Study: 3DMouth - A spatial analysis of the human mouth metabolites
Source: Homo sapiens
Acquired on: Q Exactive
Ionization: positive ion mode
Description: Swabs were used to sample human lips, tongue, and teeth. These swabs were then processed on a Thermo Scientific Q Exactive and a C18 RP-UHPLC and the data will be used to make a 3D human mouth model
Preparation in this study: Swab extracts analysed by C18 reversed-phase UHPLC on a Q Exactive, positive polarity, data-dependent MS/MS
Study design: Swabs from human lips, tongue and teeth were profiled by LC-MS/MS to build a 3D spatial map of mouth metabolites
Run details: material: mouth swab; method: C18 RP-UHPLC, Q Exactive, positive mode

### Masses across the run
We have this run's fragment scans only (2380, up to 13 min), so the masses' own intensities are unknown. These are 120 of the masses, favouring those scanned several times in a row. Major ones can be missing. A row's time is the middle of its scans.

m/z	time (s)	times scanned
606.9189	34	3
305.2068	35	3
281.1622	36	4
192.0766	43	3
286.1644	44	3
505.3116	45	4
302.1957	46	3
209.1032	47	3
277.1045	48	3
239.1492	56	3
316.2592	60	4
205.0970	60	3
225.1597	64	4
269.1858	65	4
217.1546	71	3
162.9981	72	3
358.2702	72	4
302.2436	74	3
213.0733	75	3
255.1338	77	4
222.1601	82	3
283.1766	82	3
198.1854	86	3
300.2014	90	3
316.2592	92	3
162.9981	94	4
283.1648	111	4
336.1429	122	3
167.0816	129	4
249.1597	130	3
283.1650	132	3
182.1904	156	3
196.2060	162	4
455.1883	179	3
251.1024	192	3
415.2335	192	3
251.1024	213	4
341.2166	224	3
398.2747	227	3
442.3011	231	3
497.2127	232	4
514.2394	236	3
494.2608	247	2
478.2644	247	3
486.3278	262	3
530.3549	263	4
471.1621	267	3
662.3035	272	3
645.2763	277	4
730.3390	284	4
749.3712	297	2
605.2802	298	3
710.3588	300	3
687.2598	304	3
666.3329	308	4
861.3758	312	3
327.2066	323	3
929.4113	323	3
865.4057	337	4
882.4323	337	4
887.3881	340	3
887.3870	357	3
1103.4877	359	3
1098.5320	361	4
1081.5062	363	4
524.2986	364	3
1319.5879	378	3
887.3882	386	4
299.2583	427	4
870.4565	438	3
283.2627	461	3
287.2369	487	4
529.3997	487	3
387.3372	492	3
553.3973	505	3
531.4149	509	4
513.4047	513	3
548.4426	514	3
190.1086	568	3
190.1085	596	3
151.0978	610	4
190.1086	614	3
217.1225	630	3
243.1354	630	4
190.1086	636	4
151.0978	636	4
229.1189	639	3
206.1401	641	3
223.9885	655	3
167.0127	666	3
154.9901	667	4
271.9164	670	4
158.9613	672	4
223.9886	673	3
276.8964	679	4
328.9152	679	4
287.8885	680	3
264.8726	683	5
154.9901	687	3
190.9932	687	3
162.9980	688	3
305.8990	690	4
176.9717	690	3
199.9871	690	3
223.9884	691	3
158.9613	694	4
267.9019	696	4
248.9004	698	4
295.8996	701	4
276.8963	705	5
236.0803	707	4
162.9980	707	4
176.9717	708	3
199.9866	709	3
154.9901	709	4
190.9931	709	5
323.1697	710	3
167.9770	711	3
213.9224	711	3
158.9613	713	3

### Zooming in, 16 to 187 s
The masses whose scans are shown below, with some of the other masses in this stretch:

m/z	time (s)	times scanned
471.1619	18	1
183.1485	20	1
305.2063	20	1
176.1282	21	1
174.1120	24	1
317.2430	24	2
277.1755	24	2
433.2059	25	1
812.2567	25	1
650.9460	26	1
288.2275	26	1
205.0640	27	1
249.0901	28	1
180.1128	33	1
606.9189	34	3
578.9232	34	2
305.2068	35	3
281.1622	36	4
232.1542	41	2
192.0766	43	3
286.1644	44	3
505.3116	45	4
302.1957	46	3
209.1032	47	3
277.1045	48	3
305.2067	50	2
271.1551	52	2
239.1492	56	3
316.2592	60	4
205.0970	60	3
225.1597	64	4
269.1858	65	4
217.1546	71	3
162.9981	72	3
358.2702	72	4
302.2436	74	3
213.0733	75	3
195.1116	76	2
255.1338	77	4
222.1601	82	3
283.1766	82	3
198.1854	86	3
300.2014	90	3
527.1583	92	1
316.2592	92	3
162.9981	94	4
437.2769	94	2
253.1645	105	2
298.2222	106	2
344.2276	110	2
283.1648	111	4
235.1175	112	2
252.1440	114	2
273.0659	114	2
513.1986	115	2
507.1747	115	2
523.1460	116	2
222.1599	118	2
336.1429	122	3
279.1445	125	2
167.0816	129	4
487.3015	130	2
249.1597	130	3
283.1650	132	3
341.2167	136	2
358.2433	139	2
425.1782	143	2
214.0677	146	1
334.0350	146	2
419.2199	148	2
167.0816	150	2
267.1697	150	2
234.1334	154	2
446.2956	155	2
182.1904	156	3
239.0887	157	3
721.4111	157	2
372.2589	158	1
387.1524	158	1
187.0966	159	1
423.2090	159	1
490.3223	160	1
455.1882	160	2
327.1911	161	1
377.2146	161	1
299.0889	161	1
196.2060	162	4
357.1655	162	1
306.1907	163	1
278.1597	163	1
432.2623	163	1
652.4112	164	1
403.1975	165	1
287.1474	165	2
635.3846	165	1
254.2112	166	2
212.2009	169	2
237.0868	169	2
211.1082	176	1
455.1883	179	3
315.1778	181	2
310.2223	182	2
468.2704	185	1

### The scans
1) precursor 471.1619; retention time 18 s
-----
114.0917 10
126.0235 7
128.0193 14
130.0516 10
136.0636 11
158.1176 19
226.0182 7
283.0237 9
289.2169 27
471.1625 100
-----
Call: Formula: undetermined. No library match.

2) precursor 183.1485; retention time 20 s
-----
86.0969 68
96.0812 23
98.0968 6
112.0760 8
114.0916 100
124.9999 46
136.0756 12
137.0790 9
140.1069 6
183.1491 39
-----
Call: Ion C10H19N2O+, likely [M+H]+ of C10H18N2O; structure open. This scan alone may not settle the call. (p = 0.73).
Peaks:
  183.1491: C10H19N2O+ precursor
  140.1069: C8H14NO+ (C2H5N lost)
  114.0916: C6H12NO+ (C4H7N lost)
  112.0760: C6H10NO+ (C4H9N lost)
  98.0968: C6H12N+ (C4H7NO lost)
  96.0812: C6H10N+ (C4H9NO lost)
  86.0969: C5H12N+ (C5H7NO lost)

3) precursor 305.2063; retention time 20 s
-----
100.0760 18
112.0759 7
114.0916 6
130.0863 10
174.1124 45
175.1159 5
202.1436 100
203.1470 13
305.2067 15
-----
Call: Ranked ion formulas (unconfirmed): C14H29N2O5+, score 0.61. The first would be C14H28N2O5 as [M+H]+. Under C14H29N2O5+: assigned product ions: 202.1436 C10H20NO3+, 174.1124 C8H16NO3+, 130.0863 C6H12NO2+, 114.0916 C6H12NO+, 112.0759 C6H10NO+, 100.0760 C5H10NO+. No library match.

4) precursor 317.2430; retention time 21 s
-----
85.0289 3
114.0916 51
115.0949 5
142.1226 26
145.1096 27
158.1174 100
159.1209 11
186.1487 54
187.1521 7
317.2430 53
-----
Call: Ranked ion formulas (unconfirmed): C16H33N2O4+, score 0.39. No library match.

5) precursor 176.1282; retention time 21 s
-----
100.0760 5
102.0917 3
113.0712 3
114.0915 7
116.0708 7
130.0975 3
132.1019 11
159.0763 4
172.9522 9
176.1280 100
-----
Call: Ion C8H18NO3+, likely [M+H]+ of C8H17NO3; structure open. (p = 0.77).
Peaks:
  176.1280: C8H18NO3+ precursor
  132.1019: C6H14NO2+ (C2H4O lost)
  116.0708: C5H10NO2+ (C3H8O lost)
  114.0915: C6H12NO+ (C2H6O2 lost)
  102.0917: C5H12NO+ (C3H6O2 lost)
  100.0760: C5H10NO+ (C3H8O2 lost)
Structure candidates for C8H18NO3 [M]+, most likely first:
  2-[4-(2-hydroxyethyl)morpholin-4-ium-4-yl]ethanol, OCC[N+]1(CCO)CCOCC1, p=0.10
  other, p=0.90

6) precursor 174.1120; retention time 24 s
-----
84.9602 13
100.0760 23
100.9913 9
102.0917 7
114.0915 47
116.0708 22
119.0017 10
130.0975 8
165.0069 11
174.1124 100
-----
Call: Ion C8H16NO3+, likely [M+H]+ of C8H15NO3; structure open. (p = 0.81).
Peaks:
  174.1124: C8H16NO3+ precursor
  116.0708: C5H10NO2+ (C3H6O lost)
  114.0915: C6H12NO+ (C2H4O2 lost)
  102.0917: C5H12NO+ (C3H4O2 lost)
  100.0760: C5H10NO+ (C3H6O2 lost)

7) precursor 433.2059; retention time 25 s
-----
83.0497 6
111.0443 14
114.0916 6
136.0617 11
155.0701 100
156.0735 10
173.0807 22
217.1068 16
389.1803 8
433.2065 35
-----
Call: [M+H]+ of C20H32O10; best candidate, uncertain: 1,4,7,14,17,20-hexaoxacyclohexacosane-8,13,21,26-tetrone, O=C1CCCCC(=O)OCCOCCOC(=O)CCCCC(=O)OCCOCCO1. (p = 0.65).
Peaks:
  433.2065: C20H33O10+ precursor
  389.1803: C18H29O9+ (C2H4O lost)
  217.1068: C10H17O5+
  173.0807: C8H13O4+
  111.0443: C6H7O2+
  83.0497: C5H7O+
Structure candidates for C20H32O10 [M+H]+, most likely first:
  1,4,7,14,17,20-hexaoxacyclohexacosane-8,13,21,26-tetrone, O=C1CCCCC(=O)OCCOCCOC(=O)CCCCC(=O)OCCOCCO1, p=0.65
  other, p=0.35

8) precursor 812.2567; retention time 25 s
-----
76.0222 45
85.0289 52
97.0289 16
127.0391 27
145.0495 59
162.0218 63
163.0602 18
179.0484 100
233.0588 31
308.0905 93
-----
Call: Low-mass fragments fit 85.0289 C4H5O2+. Formula: undetermined. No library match.

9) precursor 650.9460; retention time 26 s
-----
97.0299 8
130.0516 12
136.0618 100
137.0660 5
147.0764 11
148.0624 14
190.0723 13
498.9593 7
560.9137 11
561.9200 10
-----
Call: Low-mass fragments fit 147.0764 C5H11N2O3+, 97.0299 C5H5O2+. Formula: undetermined. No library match.

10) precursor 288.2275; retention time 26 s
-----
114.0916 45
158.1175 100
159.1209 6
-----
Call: Ranked ion formulas (unconfirmed): C14H30N3O3+, score 0.46. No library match.

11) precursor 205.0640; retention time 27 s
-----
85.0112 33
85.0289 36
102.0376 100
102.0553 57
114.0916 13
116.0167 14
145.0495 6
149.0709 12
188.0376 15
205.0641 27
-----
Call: Ion C7H13N2O3S+, likely [M+H]+ of C7H12N2O3S; structure open. (p = 0.83). Likely class: Carboxylic acids and derivatives.
Peaks:
  205.0641: C7H13N2O3S+ precursor
  188.0376: C7H10NO3S+ (NH3 lost)
  116.0167: C4H6NOS+ (C3H7NO2 lost)
  114.0916: C6H12NO+ (CHNO2S lost)
  102.0553: C4H8NO2+ (C3H5NOS lost)
  102.0376: C4H8NS+ (C3H5NO3 lost)
  85.0289: C4H5O2+ (C3H8N2OS lost)
  85.0112: C4H5S+ (C3H8N2O3 lost)
Structure candidates for C7H12N2O3S [M+H]+, most likely first:
  2-[(2-methyl-1,3-thiazolidine-4-carbonyl)amino]acetic acid, CC1NC(C(=O)NCC(=O)O)CS1, p=0.32
  other, p=0.68

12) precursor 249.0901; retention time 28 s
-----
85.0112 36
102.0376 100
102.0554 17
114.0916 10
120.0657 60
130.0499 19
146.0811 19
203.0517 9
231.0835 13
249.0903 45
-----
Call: Ion C9H17N2O4S+, likely [M+H]+ of C9H16N2O4S; structure open. (p = 0.97). Likely class: Carboxylic acids and derivatives.
Peaks:
  249.0903: C9H17N2O4S+ precursor
  146.0811: C6H12NO3+ (C3H5NOS lost)
  130.0499: C5H8NO3+ (C4H9NOS lost)
  120.0657: C4H10NO3+ (C5H7NOS lost)
  114.0916: C6H12NO+ (C3H5NO3S lost)
  102.0554: C4H8NO2+ (C5H9NO2S lost)
  102.0376: C4H8NS+ (C5H9NO4 lost)
  85.0112: C4H5S+ (C5H12N2O4 lost)
Structure candidates for C9H16N2O4S [M+H]+, most likely first:
  CC1NC(C(=O)NC(C(=O)O)C(C)O)CS1 (in silico), p=0.15
  CC(O)C(NC(=O)C1CC(S)CN1)C(=O)O (in silico), p=0.03
  other, p=0.82

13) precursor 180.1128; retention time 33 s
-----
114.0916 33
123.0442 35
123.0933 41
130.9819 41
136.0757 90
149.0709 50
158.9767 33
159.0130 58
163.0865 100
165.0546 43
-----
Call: Ion formula C9H14N3O+; adduct and structure open. (p = 0.92).
Peaks:
  163.0865: C9H11N2O+ (NH3 lost)
  149.0709: C8H9N2O+ (CH5N lost)
  136.0757: C8H10NO+ (CH4N2 lost)
  123.0442: C5H5N3O+•
  114.0916: C6H12NO+ (C3H2N2 lost)

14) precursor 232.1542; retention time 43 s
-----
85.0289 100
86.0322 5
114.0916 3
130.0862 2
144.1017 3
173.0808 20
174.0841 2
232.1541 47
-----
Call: C11H21NO4, seen as [M+H]+: CAR 4:0. Class: acylcarnitine.
Peaks:
  232.1541: C11H22NO4+ precursor
  173.0808: C8H13O4+ (C3H9N lost)
  144.1017: C7H14NO2+ (C4H8O2 lost)
  85.0289: C4H5O2+ (C7H17NO2 lost)

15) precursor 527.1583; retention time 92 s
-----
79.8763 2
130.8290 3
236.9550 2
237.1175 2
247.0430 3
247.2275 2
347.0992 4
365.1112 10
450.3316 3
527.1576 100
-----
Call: Ion C18H32NaO16+, likely [M+Na]+ of C18H32O16; structure open.

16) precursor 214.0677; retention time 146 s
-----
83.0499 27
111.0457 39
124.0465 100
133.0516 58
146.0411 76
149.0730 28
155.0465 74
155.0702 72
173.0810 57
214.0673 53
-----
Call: Low-mass fragments fit 83.0499 C5H7O+. Formula: undetermined. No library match.

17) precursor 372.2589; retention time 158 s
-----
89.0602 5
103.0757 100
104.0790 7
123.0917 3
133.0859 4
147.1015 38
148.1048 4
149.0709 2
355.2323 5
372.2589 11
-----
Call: Likely COCCOCCOCCOCCOCCOCCOCCOC (C16H34O8, [M+NH4]+). (p = 0.80). Likely class: Organooxygen compounds.
Peaks:
  372.2589: C16H38NO8+ precursor
  355.2323: C16H35O8+ (NH3 lost)
  147.1015: C7H15O3+ from *CCOCCOCCOC
  133.0859: C6H13O3+ from *COCCOCCOC
  103.0757: C5H11O2+ from *CCOCCOC
  89.0602: C4H9O2+ from *COCCOC
Structure candidates for C16H34O8 [M+NH4]+, most likely first:
  COCCOCCOCCOCCOCCOCCOCCOC, p=0.80
  other, p=0.20

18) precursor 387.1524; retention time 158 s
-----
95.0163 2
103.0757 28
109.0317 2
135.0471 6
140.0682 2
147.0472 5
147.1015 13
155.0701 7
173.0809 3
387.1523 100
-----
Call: Ion formula probably C18H24N2NaO6+. Another ion of the same compound would help confirm this. (p = 0.88).
Peaks:
  387.1523: C18H24N2NaO6+ precursor
  173.0809: C8H13O4+
  147.1015: C7H15O3+
  140.0682: C5H11NNaO2+
  103.0757: C5H11O2+

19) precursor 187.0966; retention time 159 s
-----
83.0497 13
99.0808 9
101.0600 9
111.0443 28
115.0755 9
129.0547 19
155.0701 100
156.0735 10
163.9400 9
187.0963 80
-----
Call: Ion C9H15O4+, likely [M+H]+ of C9H14O4; structure open. (p = 0.72).
Peaks:
  187.0963: C9H15O4+ precursor
  129.0547: C6H9O3+ (C3H6O lost)
  115.0755: C6H11O2+ (C3H4O2 lost)
  111.0443: C6H7O2+ (C3H8O2 lost)
  101.0600: C5H9O2+ (C4H6O2 lost)
  99.0808: C6H11O+ (C3H4O3 lost)
  83.0497: C5H7O+ (C4H8O3 lost)

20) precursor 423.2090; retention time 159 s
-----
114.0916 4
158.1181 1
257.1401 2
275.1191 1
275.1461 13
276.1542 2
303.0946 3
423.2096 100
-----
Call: Ion C19H32N2NaO7+, likely [M+Na]+ of C19H32N2O7; structure open. Another ion of the same compound would help confirm this. (p = 0.85).
Peaks:
  423.2096: C19H32N2NaO7+ precursor
  275.1461: C11H24NaO6+ (C8H8N2O lost)
  257.1401: C13H21O5+ (C6H11N2NaO2 lost)
  158.1181: C8H16NO2+
  114.0916: C6H12NO+

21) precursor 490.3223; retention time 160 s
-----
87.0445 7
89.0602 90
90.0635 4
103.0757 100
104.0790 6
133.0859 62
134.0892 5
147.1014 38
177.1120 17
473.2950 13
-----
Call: Likely COCCOCCOCCOCCOCCOCCOCCOCCOCCOCCO (C21H44O11, [M+NH4]+). (p = 0.75). Likely class: Organooxygen compounds.
Peaks:
  473.2950: C21H45O11+ (NH3 lost)
  177.1120: C8H17O4+
  147.1014: C7H15O3+ from *CCOCCOCCOC
  133.0859: C6H13O3+
  103.0757: C5H11O2+ from *CCOCCOC
  89.0602: C4H9O2+
  87.0445: C4H7O2+
Structure candidates for C21H44O11 [M+NH4]+, most likely first:
  COCCOCCOCCOCCOCCOCCOCCOCCOCCOCCO, p=0.75
  other, p=0.25

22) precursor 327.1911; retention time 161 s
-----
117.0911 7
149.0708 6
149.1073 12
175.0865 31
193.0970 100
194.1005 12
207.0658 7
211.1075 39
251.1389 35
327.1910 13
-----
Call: Low-mass fragments fit 149.1073 C9H13N2+. Ranked ion formulas (unconfirmed): C16H27N2O5+, score 0.36. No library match.

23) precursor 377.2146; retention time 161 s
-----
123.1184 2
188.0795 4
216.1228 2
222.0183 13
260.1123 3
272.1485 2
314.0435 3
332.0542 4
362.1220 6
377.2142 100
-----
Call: Elutes with scan 17, and together they fit one molecule, C16H34O8, as [M+NH4]+ there and [M+Na]+ here. So this ion is probably C16H34NaO8+.

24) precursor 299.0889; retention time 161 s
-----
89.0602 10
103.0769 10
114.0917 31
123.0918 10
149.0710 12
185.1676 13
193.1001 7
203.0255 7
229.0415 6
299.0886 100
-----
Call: Ion formula probably C12H20KO6+. Another ion of the same compound would help confirm this.

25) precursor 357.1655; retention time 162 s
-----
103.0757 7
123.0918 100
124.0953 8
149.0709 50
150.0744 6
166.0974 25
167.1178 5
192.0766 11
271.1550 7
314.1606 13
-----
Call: Ion formula probably C17H21N6O3+. (p = 0.53).
Peaks:
  314.1606: C16H20N5O2+ (HNCO lost)
  271.1550: C15H19N4O+ (C2H2N2O2 lost)
  192.0766: C9H10N3O2+ (C8H11N3O lost)
  167.1178: C9H15N2O+ (C8H6N4O2 lost)
  166.0974: C8H12N3O+ (C9H9N3O2 lost)
  149.0709: C8H9N2O+
  123.0918: C7H11N2+
  103.0757: C5H11O2+

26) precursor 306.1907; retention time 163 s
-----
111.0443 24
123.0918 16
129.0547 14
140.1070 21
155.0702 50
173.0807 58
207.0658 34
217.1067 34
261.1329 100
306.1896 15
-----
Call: Ion formula probably C14H28NO6+. This scan alone may not settle the call. (p = 0.55).
Peaks:
  306.1896: C14H28NO6+ precursor
  261.1329: C12H21O6+ (C2H7N lost)
  217.1067: C10H17O5+ (C4H11NO lost)
  173.0807: C8H13O4+ (C6H15NO2 lost)
  129.0547: C6H9O3+ (C8H19NO3 lost)
  111.0443: C6H7O2+

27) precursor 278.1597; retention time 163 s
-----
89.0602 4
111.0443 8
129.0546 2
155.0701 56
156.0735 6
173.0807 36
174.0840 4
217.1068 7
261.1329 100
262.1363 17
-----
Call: [M+NH4]+ of C12H20O6; best candidate, uncertain: 1,4,7,10-tetraoxacyclohexadecane-11,16-dione, O=C1CCCCC(=O)OCCOCCOCCO1. (p = 0.61).
Peaks:
  261.1329: C12H21O6+ (NH3 lost)
  217.1068: C10H17O5+ (C2H7NO lost)
  173.0807: C8H13O4+ (C4H11NO2 lost)
  111.0443: C6H7O2+
  89.0602: C4H9O2+ (C8H15NO4 lost)
Structure candidates for C12H20O6 [M+NH4]+, most likely first:
  1,4,7,10-tetraoxacyclohexadecane-11,16-dione, O=C1CCCCC(=O)OCCOCCOCCO1, p=0.61
  other, p=0.39

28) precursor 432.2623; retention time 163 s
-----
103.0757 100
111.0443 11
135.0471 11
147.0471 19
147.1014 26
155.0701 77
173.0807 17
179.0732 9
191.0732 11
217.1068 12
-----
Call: Formula: undetermined. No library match.

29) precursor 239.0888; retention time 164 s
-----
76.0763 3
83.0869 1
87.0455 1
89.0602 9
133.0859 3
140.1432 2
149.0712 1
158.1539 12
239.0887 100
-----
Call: Low-mass fragments fit 89.0602 C4H9O2+, 83.0869 C6H11+, 76.0763 C3H10NO+. Formula: undetermined. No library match.

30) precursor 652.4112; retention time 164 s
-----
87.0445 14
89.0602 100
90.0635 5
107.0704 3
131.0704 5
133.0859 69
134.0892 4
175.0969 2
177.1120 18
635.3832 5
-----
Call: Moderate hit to HO-PEG14-OH, OCCOCCOCCOCCOCCOCCOCCOCCOCCOCCOCCOCCOCCOCCO; C28H58O15 as [M+NH4]+. The formula is firmer than the structure.
Peaks:
  177.1120: C8H17O4+
  175.0969: C8H15O4+
  133.0859: C6H13O3+
  131.0704: C6H11O3+
  89.0602: C4H9O2+
  87.0445: C4H7O2+

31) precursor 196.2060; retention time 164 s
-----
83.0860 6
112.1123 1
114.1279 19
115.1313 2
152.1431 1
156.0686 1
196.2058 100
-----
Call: Likely N,N-Dicyclohexylmethylamine, CN(C1CCCCC1)C1CCCCC1 (C13H25N, [M+H]+). (p = 0.88). Likely class: Organonitrogen compounds.
Peaks:
  196.2058: C13H26N+ precursor
  152.1431: C10H18N+ (C3H8 lost)
  114.1279: C7H16N+ from *N(C)C1CCCCC1
  83.0860: C6H11+ from *C1CCCCC1
Structure candidates for C13H25N [M+H]+, most likely first:
  N,N-Dicyclohexylmethylamine, CN(C1CCCCC1)C1CCCCC1, p=0.88
  N-hept-6-enylcyclohexanamine, C=CCCCCCNC1CCCCC1, p=0.05
  other, p=0.07

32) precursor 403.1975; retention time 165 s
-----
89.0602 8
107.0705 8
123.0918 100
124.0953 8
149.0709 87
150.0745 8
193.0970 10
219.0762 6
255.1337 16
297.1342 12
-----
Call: Low-mass fragments fit 123.0918 C7H11N2+, 107.0705 C4H11O3+, 89.0602 C4H9O2+. Ranked ion formulas (unconfirmed): C20H27N4O5+, score 0.20. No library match.

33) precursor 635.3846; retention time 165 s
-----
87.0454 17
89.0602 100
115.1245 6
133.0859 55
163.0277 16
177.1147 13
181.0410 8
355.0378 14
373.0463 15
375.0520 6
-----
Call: Appears at about the same time as scan 30, and together they fit one molecule, C28H58O15, as [M+NH4]+ there and [M+H]+ here. From this scan alone: Low-mass fragments fit 115.1245 C6H15N2+, 89.0602 C4H9O2+, 87.0454 C4H7O2+. Formula: undetermined. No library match.

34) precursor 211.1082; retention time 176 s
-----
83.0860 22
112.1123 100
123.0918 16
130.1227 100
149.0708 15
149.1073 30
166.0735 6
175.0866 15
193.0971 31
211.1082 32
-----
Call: Ion C10H15N2O3+, likely [M+H]+ of C10H14N2O3; structure open. (p = 0.97).
Peaks:
  211.1082: C10H15N2O3+ precursor
  193.0971: C10H13N2O2+ (H2O lost)
  175.0866: C10H11N2O+ (2 H2O lost)
  149.1073: C9H13N2+ (CH2O3 lost)
  149.0708: C8H9N2O+ (C2H6O2 lost)
  123.0918: C7H11N2+ (C3H4O3 lost)
  112.1123: C7H14N+ (C3HNO3 lost)
  83.0860: C6H11+ (C4H4N2O3 lost)

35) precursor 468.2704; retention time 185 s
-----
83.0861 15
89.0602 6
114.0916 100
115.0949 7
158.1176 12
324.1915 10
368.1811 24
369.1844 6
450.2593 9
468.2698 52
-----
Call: Ion C23H38N3O7+, likely [M+H]+ of C23H37N3O7; structure open. (p = 0.93). Likely class: Benzene and substituted derivatives.
Peaks:
  468.2698: C23H38N3O7+ precursor
  450.2593: C23H36N3O6+ (H2O lost)
  368.1811: C17H26N3O6+ (C6H12O lost)
  324.1915: C16H26N3O4+ (C7H12O3 lost)
  158.1176: C8H16NO2+
  114.0916: C6H12NO+
  89.0602: C4H9O2+
  83.0861: C6H11+

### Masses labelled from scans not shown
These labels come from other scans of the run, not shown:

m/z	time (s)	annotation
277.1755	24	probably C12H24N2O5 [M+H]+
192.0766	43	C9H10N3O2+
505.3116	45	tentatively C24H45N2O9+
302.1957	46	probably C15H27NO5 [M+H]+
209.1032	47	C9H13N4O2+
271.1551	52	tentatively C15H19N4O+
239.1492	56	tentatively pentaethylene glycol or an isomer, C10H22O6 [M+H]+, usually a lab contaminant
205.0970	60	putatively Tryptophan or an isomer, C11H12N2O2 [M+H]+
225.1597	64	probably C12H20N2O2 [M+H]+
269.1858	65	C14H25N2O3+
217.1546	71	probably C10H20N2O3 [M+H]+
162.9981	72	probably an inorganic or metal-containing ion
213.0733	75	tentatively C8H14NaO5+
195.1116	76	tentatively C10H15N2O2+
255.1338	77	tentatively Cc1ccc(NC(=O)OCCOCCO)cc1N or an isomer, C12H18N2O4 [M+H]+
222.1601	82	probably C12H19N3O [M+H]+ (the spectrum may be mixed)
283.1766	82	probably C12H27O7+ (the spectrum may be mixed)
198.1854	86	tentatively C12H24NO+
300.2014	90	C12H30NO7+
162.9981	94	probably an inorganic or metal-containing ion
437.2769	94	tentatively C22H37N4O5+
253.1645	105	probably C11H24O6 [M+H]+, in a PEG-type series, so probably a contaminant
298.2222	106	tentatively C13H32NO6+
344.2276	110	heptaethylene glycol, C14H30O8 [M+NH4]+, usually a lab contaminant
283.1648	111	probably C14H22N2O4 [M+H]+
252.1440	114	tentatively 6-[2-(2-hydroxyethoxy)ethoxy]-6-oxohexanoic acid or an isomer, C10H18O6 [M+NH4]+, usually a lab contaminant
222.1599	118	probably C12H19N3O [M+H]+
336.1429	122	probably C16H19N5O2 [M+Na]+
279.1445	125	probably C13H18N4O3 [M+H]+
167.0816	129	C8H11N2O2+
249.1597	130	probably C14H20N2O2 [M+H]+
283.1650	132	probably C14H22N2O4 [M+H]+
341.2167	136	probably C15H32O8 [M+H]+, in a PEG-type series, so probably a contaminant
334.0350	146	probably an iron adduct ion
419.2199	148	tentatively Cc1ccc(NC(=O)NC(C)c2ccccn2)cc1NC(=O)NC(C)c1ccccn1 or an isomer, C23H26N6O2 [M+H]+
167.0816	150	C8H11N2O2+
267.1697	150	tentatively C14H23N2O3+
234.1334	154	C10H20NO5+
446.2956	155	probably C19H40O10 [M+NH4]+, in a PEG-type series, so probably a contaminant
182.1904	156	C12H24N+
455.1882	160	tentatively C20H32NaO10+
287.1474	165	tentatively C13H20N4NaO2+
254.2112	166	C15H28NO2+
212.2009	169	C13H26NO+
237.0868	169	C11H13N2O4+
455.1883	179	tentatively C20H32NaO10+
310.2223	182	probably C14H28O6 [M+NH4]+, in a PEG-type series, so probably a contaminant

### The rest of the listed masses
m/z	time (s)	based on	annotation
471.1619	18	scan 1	unknown
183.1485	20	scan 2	probably C10H18N2O [M+H]+
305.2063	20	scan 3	unknown
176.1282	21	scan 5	probably C8H17NO3 [M+H]+
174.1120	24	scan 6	probably C8H15NO3 [M+H]+
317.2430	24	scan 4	unknown
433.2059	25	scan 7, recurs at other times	tentatively 1,4,7,14,17,20-hexaoxacyclohexacosane-8,13,21,26-tetrone, C20H32O10 [M+H]+, usually a lab contaminant (perhaps background, or a peak's tail)
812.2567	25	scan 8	unknown
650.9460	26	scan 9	unknown
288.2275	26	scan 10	unknown
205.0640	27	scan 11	probably C7H12N2O3S [M+H]+
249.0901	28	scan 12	probably C9H16N2O4S [M+H]+
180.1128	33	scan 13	C9H14N3O+
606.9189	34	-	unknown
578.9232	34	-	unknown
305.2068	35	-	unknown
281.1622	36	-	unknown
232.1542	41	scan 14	putatively CAR 4:0, C11H21NO4 [M+H]+
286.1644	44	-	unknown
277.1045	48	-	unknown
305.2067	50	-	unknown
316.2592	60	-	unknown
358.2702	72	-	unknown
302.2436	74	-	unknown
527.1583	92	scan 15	probably C18H32O16 [M+Na]+
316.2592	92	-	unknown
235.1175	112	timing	probably [M+H]+ of the molecule that gives 252.1440 (C10H18O6), usually a lab contaminant
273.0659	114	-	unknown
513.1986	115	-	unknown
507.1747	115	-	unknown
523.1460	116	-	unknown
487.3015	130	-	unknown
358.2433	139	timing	probably [M+NH4]+ of the molecule that gives 341.2167 (C15H32O8), in a PEG-type series, so probably a contaminant
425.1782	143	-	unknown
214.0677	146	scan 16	unknown
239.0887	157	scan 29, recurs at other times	unknown (perhaps background, or a peak's tail)
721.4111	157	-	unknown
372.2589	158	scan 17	likely COCCOCCOCCOCCOCCOCCOCCOC, C16H34O8 [M+NH4]+, usually a lab contaminant
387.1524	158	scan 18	tentatively C18H24N2NaO6+
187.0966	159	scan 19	probably C9H14O4 [M+H]+
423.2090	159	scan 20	probably C19H32N2O7 [M+Na]+
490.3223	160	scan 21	likely COCCOCCOCCOCCOCCOCCOCCOCCOCCOCCO, C21H44O11 [M+NH4]+, usually a lab contaminant
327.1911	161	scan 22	unknown
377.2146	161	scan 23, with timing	probably [M+Na]+ of the molecule that gives 372.2589 (likely COCCOCCOCCOCCOCCOCCOCCOC), usually a lab contaminant
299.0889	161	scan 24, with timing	probably [M+K]+ of the molecule that gives 278.1597 (tentatively 1,4,7,10-tetraoxacyclohexadecane-11,16-dione), usually a lab contaminant
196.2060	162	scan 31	likely N,N-Dicyclohexylmethylamine, C13H25N [M+H]+, usually a lab contaminant
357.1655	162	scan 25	tentatively C17H21N6O3+
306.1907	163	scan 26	tentatively C14H28NO6+
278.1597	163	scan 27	tentatively 1,4,7,10-tetraoxacyclohexadecane-11,16-dione, C12H20O6 [M+NH4]+, usually a lab contaminant
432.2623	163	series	likely a PEG-type polymer or detergent, in a series with steps of C2H4O
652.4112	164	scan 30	tentatively HO-PEG14-OH or an isomer, C28H58O15 [M+NH4]+, usually a lab contaminant
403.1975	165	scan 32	unknown
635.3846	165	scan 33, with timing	probably [M+H]+ of the molecule that gives 652.4112 (tentatively HO-PEG14-OH or an isomer), usually a lab contaminant
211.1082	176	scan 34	probably C10H14N2O3 [M+H]+
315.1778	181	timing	probably [M+Na]+ of the molecule that gives 310.2223 (C14H28O6), in a PEG-type series, so probably a contaminant
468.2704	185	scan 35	probably C23H37N3O7 [M+H]+

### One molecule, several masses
- At 114 s, 2 masses probably come from one molecule, tentatively 6-[2-(2-hydroxyethoxy)ethoxy]-6-oxohexanoic acid or an isomer (C10H18O6), usually a lab contaminant: 252.1440 [M+NH4]+ and 235.1175 [M+H]+.
- At 136 s, 2 masses probably come from one molecule, C15H32O8, in a PEG-type series, so probably a contaminant: 341.2167 [M+H]+ and 358.2433 [M+NH4]+.
- At 158 s, 2 masses probably come from one molecule, likely COCCOCCOCCOCCOCCOCCOCCOC (C16H34O8), usually a lab contaminant: 372.2589 [M+NH4]+ and 377.2146 [M+Na]+.
- At 163 s, 2 masses probably come from one molecule, tentatively 1,4,7,10-tetraoxacyclohexadecane-11,16-dione (C12H20O6), usually a lab contaminant: 278.1597 [M+NH4]+ and 299.0889 [M+K]+.
- At 164 s, 2 masses probably come from one molecule, tentatively HO-PEG14-OH or an isomer (C28H58O15), usually a lab contaminant: 652.4112 [M+NH4]+ and 635.3846 [M+H]+.
- At 182 s, 2 masses probably come from one molecule, C14H28O6, in a PEG-type series, so probably a contaminant: 310.2223 [M+NH4]+ and 315.1778 [M+Na]+.